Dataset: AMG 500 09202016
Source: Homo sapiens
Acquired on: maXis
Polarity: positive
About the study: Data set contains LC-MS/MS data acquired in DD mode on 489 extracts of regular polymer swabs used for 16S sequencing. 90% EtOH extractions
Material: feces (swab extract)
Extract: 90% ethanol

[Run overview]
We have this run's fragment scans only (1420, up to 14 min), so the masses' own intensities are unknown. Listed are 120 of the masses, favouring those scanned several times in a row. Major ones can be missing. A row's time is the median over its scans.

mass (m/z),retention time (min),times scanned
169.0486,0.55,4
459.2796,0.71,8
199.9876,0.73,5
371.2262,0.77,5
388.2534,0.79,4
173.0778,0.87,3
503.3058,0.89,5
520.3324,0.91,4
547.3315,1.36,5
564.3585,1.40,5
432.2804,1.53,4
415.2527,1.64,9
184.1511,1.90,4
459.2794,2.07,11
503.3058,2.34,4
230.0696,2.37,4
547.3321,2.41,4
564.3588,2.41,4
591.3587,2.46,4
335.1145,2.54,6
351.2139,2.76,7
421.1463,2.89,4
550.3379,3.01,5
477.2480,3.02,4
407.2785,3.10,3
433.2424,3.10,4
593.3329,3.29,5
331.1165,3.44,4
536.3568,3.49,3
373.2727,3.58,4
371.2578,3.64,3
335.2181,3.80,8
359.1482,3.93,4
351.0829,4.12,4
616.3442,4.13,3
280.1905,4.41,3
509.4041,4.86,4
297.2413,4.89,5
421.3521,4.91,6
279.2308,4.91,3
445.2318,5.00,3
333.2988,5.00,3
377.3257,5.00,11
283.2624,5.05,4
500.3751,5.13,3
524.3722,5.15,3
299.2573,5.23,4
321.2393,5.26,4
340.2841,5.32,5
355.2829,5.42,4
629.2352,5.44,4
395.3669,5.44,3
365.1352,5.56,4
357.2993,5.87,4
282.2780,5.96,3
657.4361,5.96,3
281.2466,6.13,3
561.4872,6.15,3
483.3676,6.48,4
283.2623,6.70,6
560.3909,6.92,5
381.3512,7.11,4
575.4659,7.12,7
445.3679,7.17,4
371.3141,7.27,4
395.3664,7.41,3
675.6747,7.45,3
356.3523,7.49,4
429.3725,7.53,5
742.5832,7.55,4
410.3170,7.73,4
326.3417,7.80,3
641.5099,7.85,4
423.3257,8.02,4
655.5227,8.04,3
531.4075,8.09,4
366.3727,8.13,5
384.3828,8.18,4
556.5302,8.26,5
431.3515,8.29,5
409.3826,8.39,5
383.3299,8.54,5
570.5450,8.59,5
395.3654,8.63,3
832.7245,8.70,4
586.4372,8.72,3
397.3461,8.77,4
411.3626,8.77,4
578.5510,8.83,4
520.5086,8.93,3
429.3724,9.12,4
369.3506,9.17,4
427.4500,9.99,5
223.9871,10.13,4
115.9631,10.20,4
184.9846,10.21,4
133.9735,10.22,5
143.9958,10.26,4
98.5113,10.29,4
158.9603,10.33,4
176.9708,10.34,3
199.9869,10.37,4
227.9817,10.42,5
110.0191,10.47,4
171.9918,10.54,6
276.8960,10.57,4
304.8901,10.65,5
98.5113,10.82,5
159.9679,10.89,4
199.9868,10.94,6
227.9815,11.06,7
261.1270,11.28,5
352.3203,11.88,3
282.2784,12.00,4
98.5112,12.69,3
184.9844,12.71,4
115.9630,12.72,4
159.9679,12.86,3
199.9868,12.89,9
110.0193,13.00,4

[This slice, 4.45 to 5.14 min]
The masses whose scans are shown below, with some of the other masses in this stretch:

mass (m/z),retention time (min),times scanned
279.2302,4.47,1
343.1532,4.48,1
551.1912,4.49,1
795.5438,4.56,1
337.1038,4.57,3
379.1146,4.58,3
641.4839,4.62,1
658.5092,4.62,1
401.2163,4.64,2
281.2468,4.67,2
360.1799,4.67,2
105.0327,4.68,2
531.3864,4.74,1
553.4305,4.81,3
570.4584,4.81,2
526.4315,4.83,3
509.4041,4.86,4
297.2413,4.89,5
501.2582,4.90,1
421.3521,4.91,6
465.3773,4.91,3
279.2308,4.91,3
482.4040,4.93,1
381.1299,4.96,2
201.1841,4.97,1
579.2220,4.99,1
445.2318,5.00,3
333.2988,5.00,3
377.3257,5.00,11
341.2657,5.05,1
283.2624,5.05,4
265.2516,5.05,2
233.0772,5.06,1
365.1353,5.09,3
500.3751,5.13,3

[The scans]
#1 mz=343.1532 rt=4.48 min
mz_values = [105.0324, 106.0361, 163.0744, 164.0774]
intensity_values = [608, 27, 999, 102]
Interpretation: [M+H]+ of C20H22O5; best candidate, uncertain: Di(propylene glycol) dibenzoate, CC(COCC(C)OC(=O)c1ccccc1)OC(=O)c1ccccc1. (p = 0.61). Likely class: Benzene and substituted derivatives.
Ranked candidates for C20H22O5 [M+H]+: Di(propylene glycol) dibenzoate, CC(COCC(C)OC(=O)c1ccccc1)OC(=O)c1ccccc1 0.61; 2-(2-benzoyloxypropoxy)propyl benzoate, CC(COC(=O)c1ccccc1)OCC(C)OC(=O)c1ccccc1 0.11; 3-(3-benzoyloxypropoxy)propyl benzoate, O=C(OCCCOCCCOC(=O)c1ccccc1)c1ccccc1 0.10; 2-(1-benzoyloxypropan-2-yloxy)propyl benzoate, CC(COC(=O)c1ccccc1)OC(C)COC(=O)c1ccccc1 0.09; not listed 0.09
Peak formulas, by exact mass: 105.0324 C7H5O+; 163.0744 C10H11O2+ loss of C10H12O3

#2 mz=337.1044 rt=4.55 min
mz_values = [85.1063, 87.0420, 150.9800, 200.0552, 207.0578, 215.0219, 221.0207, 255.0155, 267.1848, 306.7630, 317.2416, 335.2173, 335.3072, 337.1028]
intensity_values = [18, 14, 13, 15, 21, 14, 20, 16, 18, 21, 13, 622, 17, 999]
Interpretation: Best ion formula, uncertain: C20H17O5+. A better scan would help confirm this.

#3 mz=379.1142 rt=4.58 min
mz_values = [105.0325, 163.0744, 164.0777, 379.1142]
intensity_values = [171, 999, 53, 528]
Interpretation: Likely formula C20H20O6 ([M+Na]+, ion C20H20NaO6+). (p = 0.81). Likely class: Benzene and substituted derivatives.
Ranked candidates for C20H20O6 [M+Na]+: CC(COC(=O)C(C)OC(=O)c1ccccc1)OC(=O)c1ccccc1 (in silico) 0.06; CC(COC(=O)c1ccccc1)OC(=O)C(C)OC(=O)c1ccccc1 (in silico) 0.04; not listed 0.90
Peak formulas, by exact mass: 105.0325 C7H5O+; 163.0744 C10H11O2+; 379.1142 C20H20NaO6+ precursor

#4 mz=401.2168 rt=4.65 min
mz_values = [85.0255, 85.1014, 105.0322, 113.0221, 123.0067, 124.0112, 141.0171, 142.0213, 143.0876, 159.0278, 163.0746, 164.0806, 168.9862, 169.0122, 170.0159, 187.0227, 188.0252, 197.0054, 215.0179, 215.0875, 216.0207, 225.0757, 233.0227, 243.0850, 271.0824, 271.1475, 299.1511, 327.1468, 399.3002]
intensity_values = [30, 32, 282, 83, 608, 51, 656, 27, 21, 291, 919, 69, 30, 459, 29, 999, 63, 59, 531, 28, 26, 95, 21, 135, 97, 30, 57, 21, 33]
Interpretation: Likely formula C20H32O8 ([M+H]+, ion C20H33O8+). (p = 0.94). Likely class: Carboxylic acids and derivatives.
Peak formulas, by exact mass: 105.0322 C7H5O+; 113.0221 C5H5O3+; 141.0171 C6H5O4+; 159.0278 C6H7O5+; 163.0746 C10H11O2+; 169.0122 C7H5O5+; 187.0227 C7H7O6+; 197.0054 C8H5O6+; 215.0179 C8H7O7+ loss of C12H26O; 243.0850 C11H15O6+ loss of C9H18O2

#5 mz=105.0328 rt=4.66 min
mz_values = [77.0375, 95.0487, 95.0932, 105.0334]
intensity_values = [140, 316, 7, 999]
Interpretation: Best ion formula, uncertain: C7H5O+. May be an in-source fragment.

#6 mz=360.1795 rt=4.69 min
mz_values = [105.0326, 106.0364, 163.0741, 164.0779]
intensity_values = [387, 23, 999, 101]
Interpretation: [M+NH4]+ of C20H22O5; best candidate, uncertain: Di(propylene glycol) dibenzoate, CC(COCC(C)OC(=O)c1ccccc1)OC(=O)c1ccccc1. (p = 0.63). Likely class: Benzene and substituted derivatives.
Ranked candidates for C20H22O5 [M+NH4]+: Di(propylene glycol) dibenzoate, CC(COCC(C)OC(=O)c1ccccc1)OC(=O)c1ccccc1 0.63; 2-(2-benzoyloxypropoxy)propyl benzoate, CC(COC(=O)c1ccccc1)OCC(C)OC(=O)c1ccccc1 0.14; 2-(1-benzoyloxypropan-2-yloxy)propyl benzoate, CC(COC(=O)c1ccccc1)OC(C)COC(=O)c1ccccc1 0.06; 3-(3-benzoyloxypropoxy)propyl benzoate, O=C(OCCCOCCCOC(=O)c1ccccc1)c1ccccc1 0.04; not listed 0.13
Peak formulas, by exact mass: 105.0326 C7H5O+; 163.0741 C10H11O2+ loss of C10H15NO3

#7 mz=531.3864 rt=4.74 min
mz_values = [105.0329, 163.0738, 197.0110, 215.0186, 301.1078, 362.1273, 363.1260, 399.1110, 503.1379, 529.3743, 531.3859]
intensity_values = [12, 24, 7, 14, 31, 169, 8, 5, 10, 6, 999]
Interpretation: Best ion formula, uncertain: C27H56NaO8+. This ion alone may not settle the call.

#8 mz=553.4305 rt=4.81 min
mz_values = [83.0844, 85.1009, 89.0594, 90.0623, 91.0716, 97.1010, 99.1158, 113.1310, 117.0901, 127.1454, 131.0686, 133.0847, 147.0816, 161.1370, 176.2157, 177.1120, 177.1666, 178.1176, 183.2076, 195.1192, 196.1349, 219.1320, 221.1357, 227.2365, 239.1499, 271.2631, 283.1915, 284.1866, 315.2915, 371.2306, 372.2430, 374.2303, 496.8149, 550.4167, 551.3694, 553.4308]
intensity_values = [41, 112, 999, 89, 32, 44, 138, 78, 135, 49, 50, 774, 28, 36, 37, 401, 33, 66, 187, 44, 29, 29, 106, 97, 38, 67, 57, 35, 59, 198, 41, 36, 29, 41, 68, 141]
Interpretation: Likely formula C29H60O9 ([M+H]+, ion C29H61O9+). (p = 0.93). Likely class: Organooxygen compounds.
Ranked candidates for C29H60O9 [M+H]+: CCCCCCCCCCCCCOCCOCCOCCOCCOCCOCCOCCOCCO 0.36; CC(C)CCCCCCCCCCOCCOCCOCCOCCOCCOCCOCCOCCO 0.05; not listed 0.59
Peak formulas, by exact mass: 83.0844 C6H11+; 85.1009 C6H13+; 89.0594 C4H9O2+; 97.1010 C7H13+; 99.1158 C7H15+; 113.1310 C8H17+; 117.0901 C6H13O2+; 131.0686 C6H11O3+; 133.0847 C6H13O3+; 221.1357 C10H21O5+; 227.2365 C15H31O+; 553.4308 C29H61O9+ precursor

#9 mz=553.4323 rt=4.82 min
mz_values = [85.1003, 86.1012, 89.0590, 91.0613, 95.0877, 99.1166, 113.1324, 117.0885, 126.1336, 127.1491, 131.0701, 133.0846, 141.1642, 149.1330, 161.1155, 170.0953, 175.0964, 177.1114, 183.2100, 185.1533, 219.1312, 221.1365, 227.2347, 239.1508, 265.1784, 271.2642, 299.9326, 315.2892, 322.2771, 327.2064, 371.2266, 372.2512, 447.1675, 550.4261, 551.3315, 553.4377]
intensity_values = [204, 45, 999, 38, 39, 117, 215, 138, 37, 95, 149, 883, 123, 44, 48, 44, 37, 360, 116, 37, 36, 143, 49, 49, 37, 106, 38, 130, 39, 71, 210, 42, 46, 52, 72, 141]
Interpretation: Likely formula C29H60O9 ([M+H]+, ion C29H61O9+). (p = 0.93). Likely class: Organooxygen compounds.
Ranked candidates for C29H60O9 [M+H]+: CCCCCCCCCCCCCOCCOCCOCCOCCOCCOCCOCCOCCO 0.36; CC(C)CCCCCCCCCCOCCOCCOCCOCCOCCOCCOCCOCCO 0.05; not listed 0.59
Peak formulas, by exact mass: 85.1003 C6H13+; 89.0590 C4H9O2+; 99.1166 C7H15+; 113.1324 C8H17+; 131.0701 C6H11O3+; 133.0846 C6H13O3+; 161.1155 C8H17O3+; 177.1114 C8H17O4+; 183.2100 C13H27+; 221.1365 C10H21O5+; 227.2347 C15H31O+; 371.2266 C16H35O9+ loss of C13H26

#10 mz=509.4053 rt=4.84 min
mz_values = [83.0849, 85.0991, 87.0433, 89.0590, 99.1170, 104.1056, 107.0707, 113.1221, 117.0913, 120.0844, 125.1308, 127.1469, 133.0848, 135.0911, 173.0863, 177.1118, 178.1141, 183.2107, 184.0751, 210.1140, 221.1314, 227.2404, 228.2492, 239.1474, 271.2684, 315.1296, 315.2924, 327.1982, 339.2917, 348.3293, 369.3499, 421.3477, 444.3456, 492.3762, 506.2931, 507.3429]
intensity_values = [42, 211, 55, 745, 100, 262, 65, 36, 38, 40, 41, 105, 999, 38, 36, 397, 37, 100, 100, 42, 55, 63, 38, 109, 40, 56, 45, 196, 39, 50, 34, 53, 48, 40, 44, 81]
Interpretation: Likely formula C27H56O8 ([M+H]+, ion C27H57O8+). (p = 0.93). Likely class: Organooxygen compounds.
Ranked candidates for C27H56O8 [M+H]+: CC(C)CCCCCCCCCCOCCOCCOCCOCCOCCOCCOCCO 0.06; CCCCCCCCCCCCCOCCOCCOCCOCCOCCOCCOCCO 0.06; not listed 0.88
Peak formulas, by exact mass: 83.0849 C6H11+; 87.0433 C4H7O2+; 99.1170 C7H15+; 125.1308 C9H17+; 127.1469 C9H19+; 239.1474 C10H23O6+; 327.1982 C14H31O8+ loss of C13H26; 421.3477 C23H49O6+ loss of C4H8O2

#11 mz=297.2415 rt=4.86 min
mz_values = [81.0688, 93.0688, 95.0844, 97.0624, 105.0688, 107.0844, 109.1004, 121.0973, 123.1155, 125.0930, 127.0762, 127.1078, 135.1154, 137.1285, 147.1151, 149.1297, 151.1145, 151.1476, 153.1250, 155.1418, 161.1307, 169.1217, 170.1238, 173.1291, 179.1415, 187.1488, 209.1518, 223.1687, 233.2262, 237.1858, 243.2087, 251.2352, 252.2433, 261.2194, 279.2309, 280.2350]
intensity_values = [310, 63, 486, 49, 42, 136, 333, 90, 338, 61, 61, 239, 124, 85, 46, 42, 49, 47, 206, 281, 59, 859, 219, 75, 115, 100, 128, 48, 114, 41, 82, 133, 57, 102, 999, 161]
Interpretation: Ion formula C18H33O3+; adduct and structure open. (p = 1.00).
Peak formulas, by exact mass: 81.0688 C6H9+; 93.0688 C7H9+; 95.0844 C7H11+; 105.0688 C8H9+; 107.0844 C8H11+ loss of C10H22O3; 109.1004 C8H13+ loss of C10H20O3; 123.1155 C9H15+ loss of C9H18O3; 135.1154 C10H15+ loss of C8H18O3; 147.1151 C11H15+; 151.1476 C11H19+ loss of C7H14O3; 155.1418 C10H19O+ loss of C8H14O2; 161.1307 C12H17+; 169.1217 C10H17O2+ loss of C8H16O; 179.1415 C12H19O+ loss of C6H14O2; 209.1518 C13H21O2+ loss of C5H12O; 223.1687 C14H23O2+ loss of C4H10O; 243.2087 C18H27+ loss of 3 H2O; 251.2352 C17H31O+ loss of CH2O2; 261.2194 C18H29O+ loss of 2 H2O; 279.2309 C18H31O2+ loss of H2O

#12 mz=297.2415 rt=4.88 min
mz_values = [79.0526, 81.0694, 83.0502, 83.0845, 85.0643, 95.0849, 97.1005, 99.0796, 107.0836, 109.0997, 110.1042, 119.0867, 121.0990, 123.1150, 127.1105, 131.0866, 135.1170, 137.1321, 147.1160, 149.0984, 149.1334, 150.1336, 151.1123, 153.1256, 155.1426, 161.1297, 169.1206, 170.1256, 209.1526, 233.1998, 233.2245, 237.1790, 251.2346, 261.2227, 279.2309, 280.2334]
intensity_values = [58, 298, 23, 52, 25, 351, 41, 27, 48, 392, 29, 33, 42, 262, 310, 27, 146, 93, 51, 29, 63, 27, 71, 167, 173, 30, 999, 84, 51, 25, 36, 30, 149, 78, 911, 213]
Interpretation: Ion formula C18H33O3+; adduct and structure open. (p = 1.00).
Peak formulas, by exact mass: 79.0526 C6H7+; 81.0694 C6H9+; 83.0845 C6H11+; 95.0849 C7H11+; 97.1005 C7H13+; 107.0836 C8H11+ loss of C10H22O3; 109.0997 C8H13+ loss of C10H20O3; 123.1150 C9H15+ loss of C9H18O3; 127.1105 C8H15O+ loss of C10H18O2; 137.1321 C10H17+ loss of C8H16O3; 147.1160 C11H15+; 153.1256 C10H17O+ loss of C8H16O2; 155.1426 C10H19O+ loss of C8H14O2; 169.1206 C10H17O2+ loss of C8H16O; 209.1526 C13H21O2+ loss of C5H12O; 251.2346 C17H31O+ loss of CH2O2; 279.2309 C18H31O2+ loss of H2O

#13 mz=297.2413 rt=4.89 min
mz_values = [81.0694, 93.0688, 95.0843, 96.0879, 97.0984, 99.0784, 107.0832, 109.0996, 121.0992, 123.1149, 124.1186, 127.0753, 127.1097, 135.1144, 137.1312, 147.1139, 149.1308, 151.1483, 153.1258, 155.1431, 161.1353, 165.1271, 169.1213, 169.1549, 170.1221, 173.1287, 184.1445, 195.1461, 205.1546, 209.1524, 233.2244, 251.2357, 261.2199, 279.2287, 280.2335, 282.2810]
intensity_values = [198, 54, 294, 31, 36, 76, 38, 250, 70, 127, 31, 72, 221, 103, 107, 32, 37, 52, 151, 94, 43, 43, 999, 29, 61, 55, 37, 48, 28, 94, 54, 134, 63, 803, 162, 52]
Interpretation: Ion formula C18H33O3+; adduct and structure open. (p = 1.00).
Peak formulas, by exact mass: 81.0694 C6H9+; 93.0688 C7H9+; 95.0843 C7H11+; 109.0996 C8H13+ loss of C10H20O3; 121.0992 C9H13+ loss of C9H20O3; 123.1149 C9H15+ loss of C9H18O3; 127.0753 C7H11O2+ loss of C11H22O; 137.1312 C10H17+ loss of C8H16O3; 153.1258 C10H17O+ loss of C8H16O2; 165.1271 C11H17O+ loss of C7H16O2; 169.1213 C10H17O2+ loss of C8H16O; 209.1524 C13H21O2+ loss of C5H12O; 233.2244 C17H29+ loss of CH2O2 + H2O; 251.2357 C17H31O+ loss of CH2O2; 261.2199 C18H29O+ loss of 2 H2O; 279.2287 C18H31O2+ loss of H2O

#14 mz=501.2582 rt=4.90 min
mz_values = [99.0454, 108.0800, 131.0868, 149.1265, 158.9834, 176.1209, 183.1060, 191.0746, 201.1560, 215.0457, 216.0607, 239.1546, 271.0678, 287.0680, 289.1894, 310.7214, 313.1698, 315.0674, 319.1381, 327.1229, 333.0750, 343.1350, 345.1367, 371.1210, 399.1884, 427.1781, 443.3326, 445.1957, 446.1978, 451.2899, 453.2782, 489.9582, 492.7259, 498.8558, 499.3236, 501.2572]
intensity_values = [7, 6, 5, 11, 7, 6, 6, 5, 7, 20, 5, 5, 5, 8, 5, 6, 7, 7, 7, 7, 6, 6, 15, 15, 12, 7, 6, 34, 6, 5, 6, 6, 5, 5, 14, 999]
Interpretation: Low-mass fragments fit 149.1265 C6H17N2O2+, 108.0800 C7H10N+. No formula scored well. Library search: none.

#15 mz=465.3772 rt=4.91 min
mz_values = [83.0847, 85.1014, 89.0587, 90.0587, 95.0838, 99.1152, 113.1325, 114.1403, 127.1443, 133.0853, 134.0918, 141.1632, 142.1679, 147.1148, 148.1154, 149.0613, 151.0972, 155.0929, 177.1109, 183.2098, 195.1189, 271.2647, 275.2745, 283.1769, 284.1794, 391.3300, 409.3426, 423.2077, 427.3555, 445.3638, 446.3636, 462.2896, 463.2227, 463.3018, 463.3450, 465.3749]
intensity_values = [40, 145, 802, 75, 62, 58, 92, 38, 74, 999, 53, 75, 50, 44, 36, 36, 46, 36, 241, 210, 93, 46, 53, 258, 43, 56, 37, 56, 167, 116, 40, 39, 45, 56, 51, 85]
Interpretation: Likely formula C25H52O7 ([M+H]+, ion C25H53O7+). (p = 0.93).
Ranked candidates for C25H52O7 [M+H]+: CCCCCCCCCCCCCOCCOCCOCCOCCOCCOCCO 0.34; CC(C)CCCCCCCCCCOCCOCCOCCOCCOCCOCCO 0.13; not listed 0.53
Peak formulas, by exact mass: 83.0847 C6H11+; 85.1014 C6H13+; 95.0838 C7H11+; 99.1152 C7H15+; 113.1325 C8H17+; 141.1632 C10H21+; 147.1148 C11H15+; 183.2098 C13H27+; 465.3749 C25H53O7+ precursor

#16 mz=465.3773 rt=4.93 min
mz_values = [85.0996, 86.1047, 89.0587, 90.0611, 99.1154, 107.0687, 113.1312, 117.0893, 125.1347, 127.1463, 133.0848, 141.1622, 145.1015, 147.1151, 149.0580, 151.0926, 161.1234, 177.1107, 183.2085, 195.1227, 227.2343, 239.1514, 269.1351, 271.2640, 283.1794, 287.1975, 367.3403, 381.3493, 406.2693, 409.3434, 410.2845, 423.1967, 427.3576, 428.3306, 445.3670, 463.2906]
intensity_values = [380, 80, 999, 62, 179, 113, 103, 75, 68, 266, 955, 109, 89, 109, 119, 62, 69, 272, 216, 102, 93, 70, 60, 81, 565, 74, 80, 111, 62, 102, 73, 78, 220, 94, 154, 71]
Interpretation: Likely formula C25H52O7 ([M+H]+, ion C25H53O7+). (p = 0.93).
Ranked candidates for C25H52O7 [M+H]+: CCCCCCCCCCCCCOCCOCCOCCOCCOCCOCCO 0.34; CC(C)CCCCCCCCCCOCCOCCOCCOCCOCCOCCO 0.13; not listed 0.53
Peak formulas, by exact mass: 85.0996 C6H13+; 99.1154 C7H15+; 107.0687 C4H11O3+; 113.1312 C8H17+; 117.0893 C6H13O2+; 127.1463 C9H19+; 141.1622 C10H21+; 147.1151 C11H15+; 149.0580 C9H9O2+; 183.2085 C13H27+; 227.2343 C15H31O+

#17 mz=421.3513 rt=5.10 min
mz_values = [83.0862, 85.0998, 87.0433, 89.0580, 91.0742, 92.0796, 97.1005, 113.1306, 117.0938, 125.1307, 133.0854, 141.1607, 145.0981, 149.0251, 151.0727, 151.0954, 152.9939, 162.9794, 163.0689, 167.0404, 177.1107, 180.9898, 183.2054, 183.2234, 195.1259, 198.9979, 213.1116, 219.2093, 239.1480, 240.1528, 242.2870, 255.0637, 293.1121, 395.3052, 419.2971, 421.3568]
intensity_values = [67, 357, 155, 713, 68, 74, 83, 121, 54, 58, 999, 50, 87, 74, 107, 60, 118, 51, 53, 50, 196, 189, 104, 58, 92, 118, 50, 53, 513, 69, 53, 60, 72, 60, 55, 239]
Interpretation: Likely formula C23H48O6 ([M+H]+, ion C23H49O6+). (p = 0.94). Likely class: Organooxygen compounds.
Peak formulas, by exact mass: 85.0998 C6H13+; 87.0433 C4H7O2+; 91.0742 C4H11O2+; 97.1005 C7H13+; 113.1306 C8H17+; 125.1307 C9H17+; 151.0954 C6H15O4+; 219.2093 C16H27+; 239.1480 C10H23O6+ loss of C13H26

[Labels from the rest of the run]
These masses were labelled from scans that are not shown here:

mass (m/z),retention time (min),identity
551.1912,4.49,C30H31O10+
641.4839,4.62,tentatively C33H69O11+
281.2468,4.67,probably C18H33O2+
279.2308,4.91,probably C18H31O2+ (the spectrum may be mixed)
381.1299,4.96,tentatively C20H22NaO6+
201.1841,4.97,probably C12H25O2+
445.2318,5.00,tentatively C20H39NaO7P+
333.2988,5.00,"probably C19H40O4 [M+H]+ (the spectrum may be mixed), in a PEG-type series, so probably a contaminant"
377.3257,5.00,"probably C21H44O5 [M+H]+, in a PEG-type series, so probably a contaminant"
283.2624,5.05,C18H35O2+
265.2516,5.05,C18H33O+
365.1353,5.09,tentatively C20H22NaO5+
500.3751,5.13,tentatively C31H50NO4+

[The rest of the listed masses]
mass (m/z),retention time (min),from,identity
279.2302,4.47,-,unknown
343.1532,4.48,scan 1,"tentatively Di(propylene glycol) dibenzoate, C20H22O5 [M+H]+, usually a lab contaminant"
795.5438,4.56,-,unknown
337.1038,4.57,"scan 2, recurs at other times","tentatively C20H17O5+ (perhaps background, or a peak's tail)"
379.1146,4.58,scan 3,probably C20H20O6 [M+Na]+
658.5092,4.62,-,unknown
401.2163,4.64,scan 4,probably C20H32O8 [M+H]+
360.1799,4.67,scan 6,"tentatively Di(propylene glycol) dibenzoate, C20H22O5 [M+NH4]+, usually a lab contaminant"
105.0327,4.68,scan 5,tentatively C7H5O+
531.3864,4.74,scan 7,tentatively C27H56NaO8+
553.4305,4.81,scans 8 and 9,"probably C29H60O9 [M+H]+, in a PEG-type series, so probably a contaminant"
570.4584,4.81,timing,"probably [M+NH4]+ of the molecule that gives 553.4305 (C29H60O9), in a PEG-type series, so probably a contaminant"
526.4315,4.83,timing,"probably [M+NH4]+ of the molecule that gives 509.4041 (C27H56O8), in a PEG-type series, so probably a contaminant"
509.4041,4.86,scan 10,"probably C27H56O8 [M+H]+, in a PEG-type series, so probably a contaminant"
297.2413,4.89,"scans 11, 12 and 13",C18H33O3+
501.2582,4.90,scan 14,unknown
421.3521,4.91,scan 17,"probably C23H48O6 [M+H]+, in a PEG-type series, so probably a contaminant"
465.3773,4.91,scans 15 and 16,"probably C25H52O7 [M+H]+, in a PEG-type series, so probably a contaminant"
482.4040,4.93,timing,"probably [M+NH4]+ of the molecule that gives 465.3773 (C25H52O7), in a PEG-type series, so probably a contaminant"
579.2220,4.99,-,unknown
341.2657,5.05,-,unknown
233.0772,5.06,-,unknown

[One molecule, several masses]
- At 4.81 min, 2 masses probably come from one molecule, C29H60O9, in a PEG-type series, so probably a contaminant: 553.4305 [M+H]+ and 570.4584 [M+NH4]+.
- At 4.86 min, 2 masses probably come from one molecule, C27H56O8, in a PEG-type series, so probably a contaminant: 509.4041 [M+H]+ and 526.4315 [M+NH4]+.
- At 4.91 min, 2 masses probably come from one molecule, C25H52O7, in a PEG-type series, so probably a contaminant: 465.3773 [M+H]+ and 482.4040 [M+NH4]+.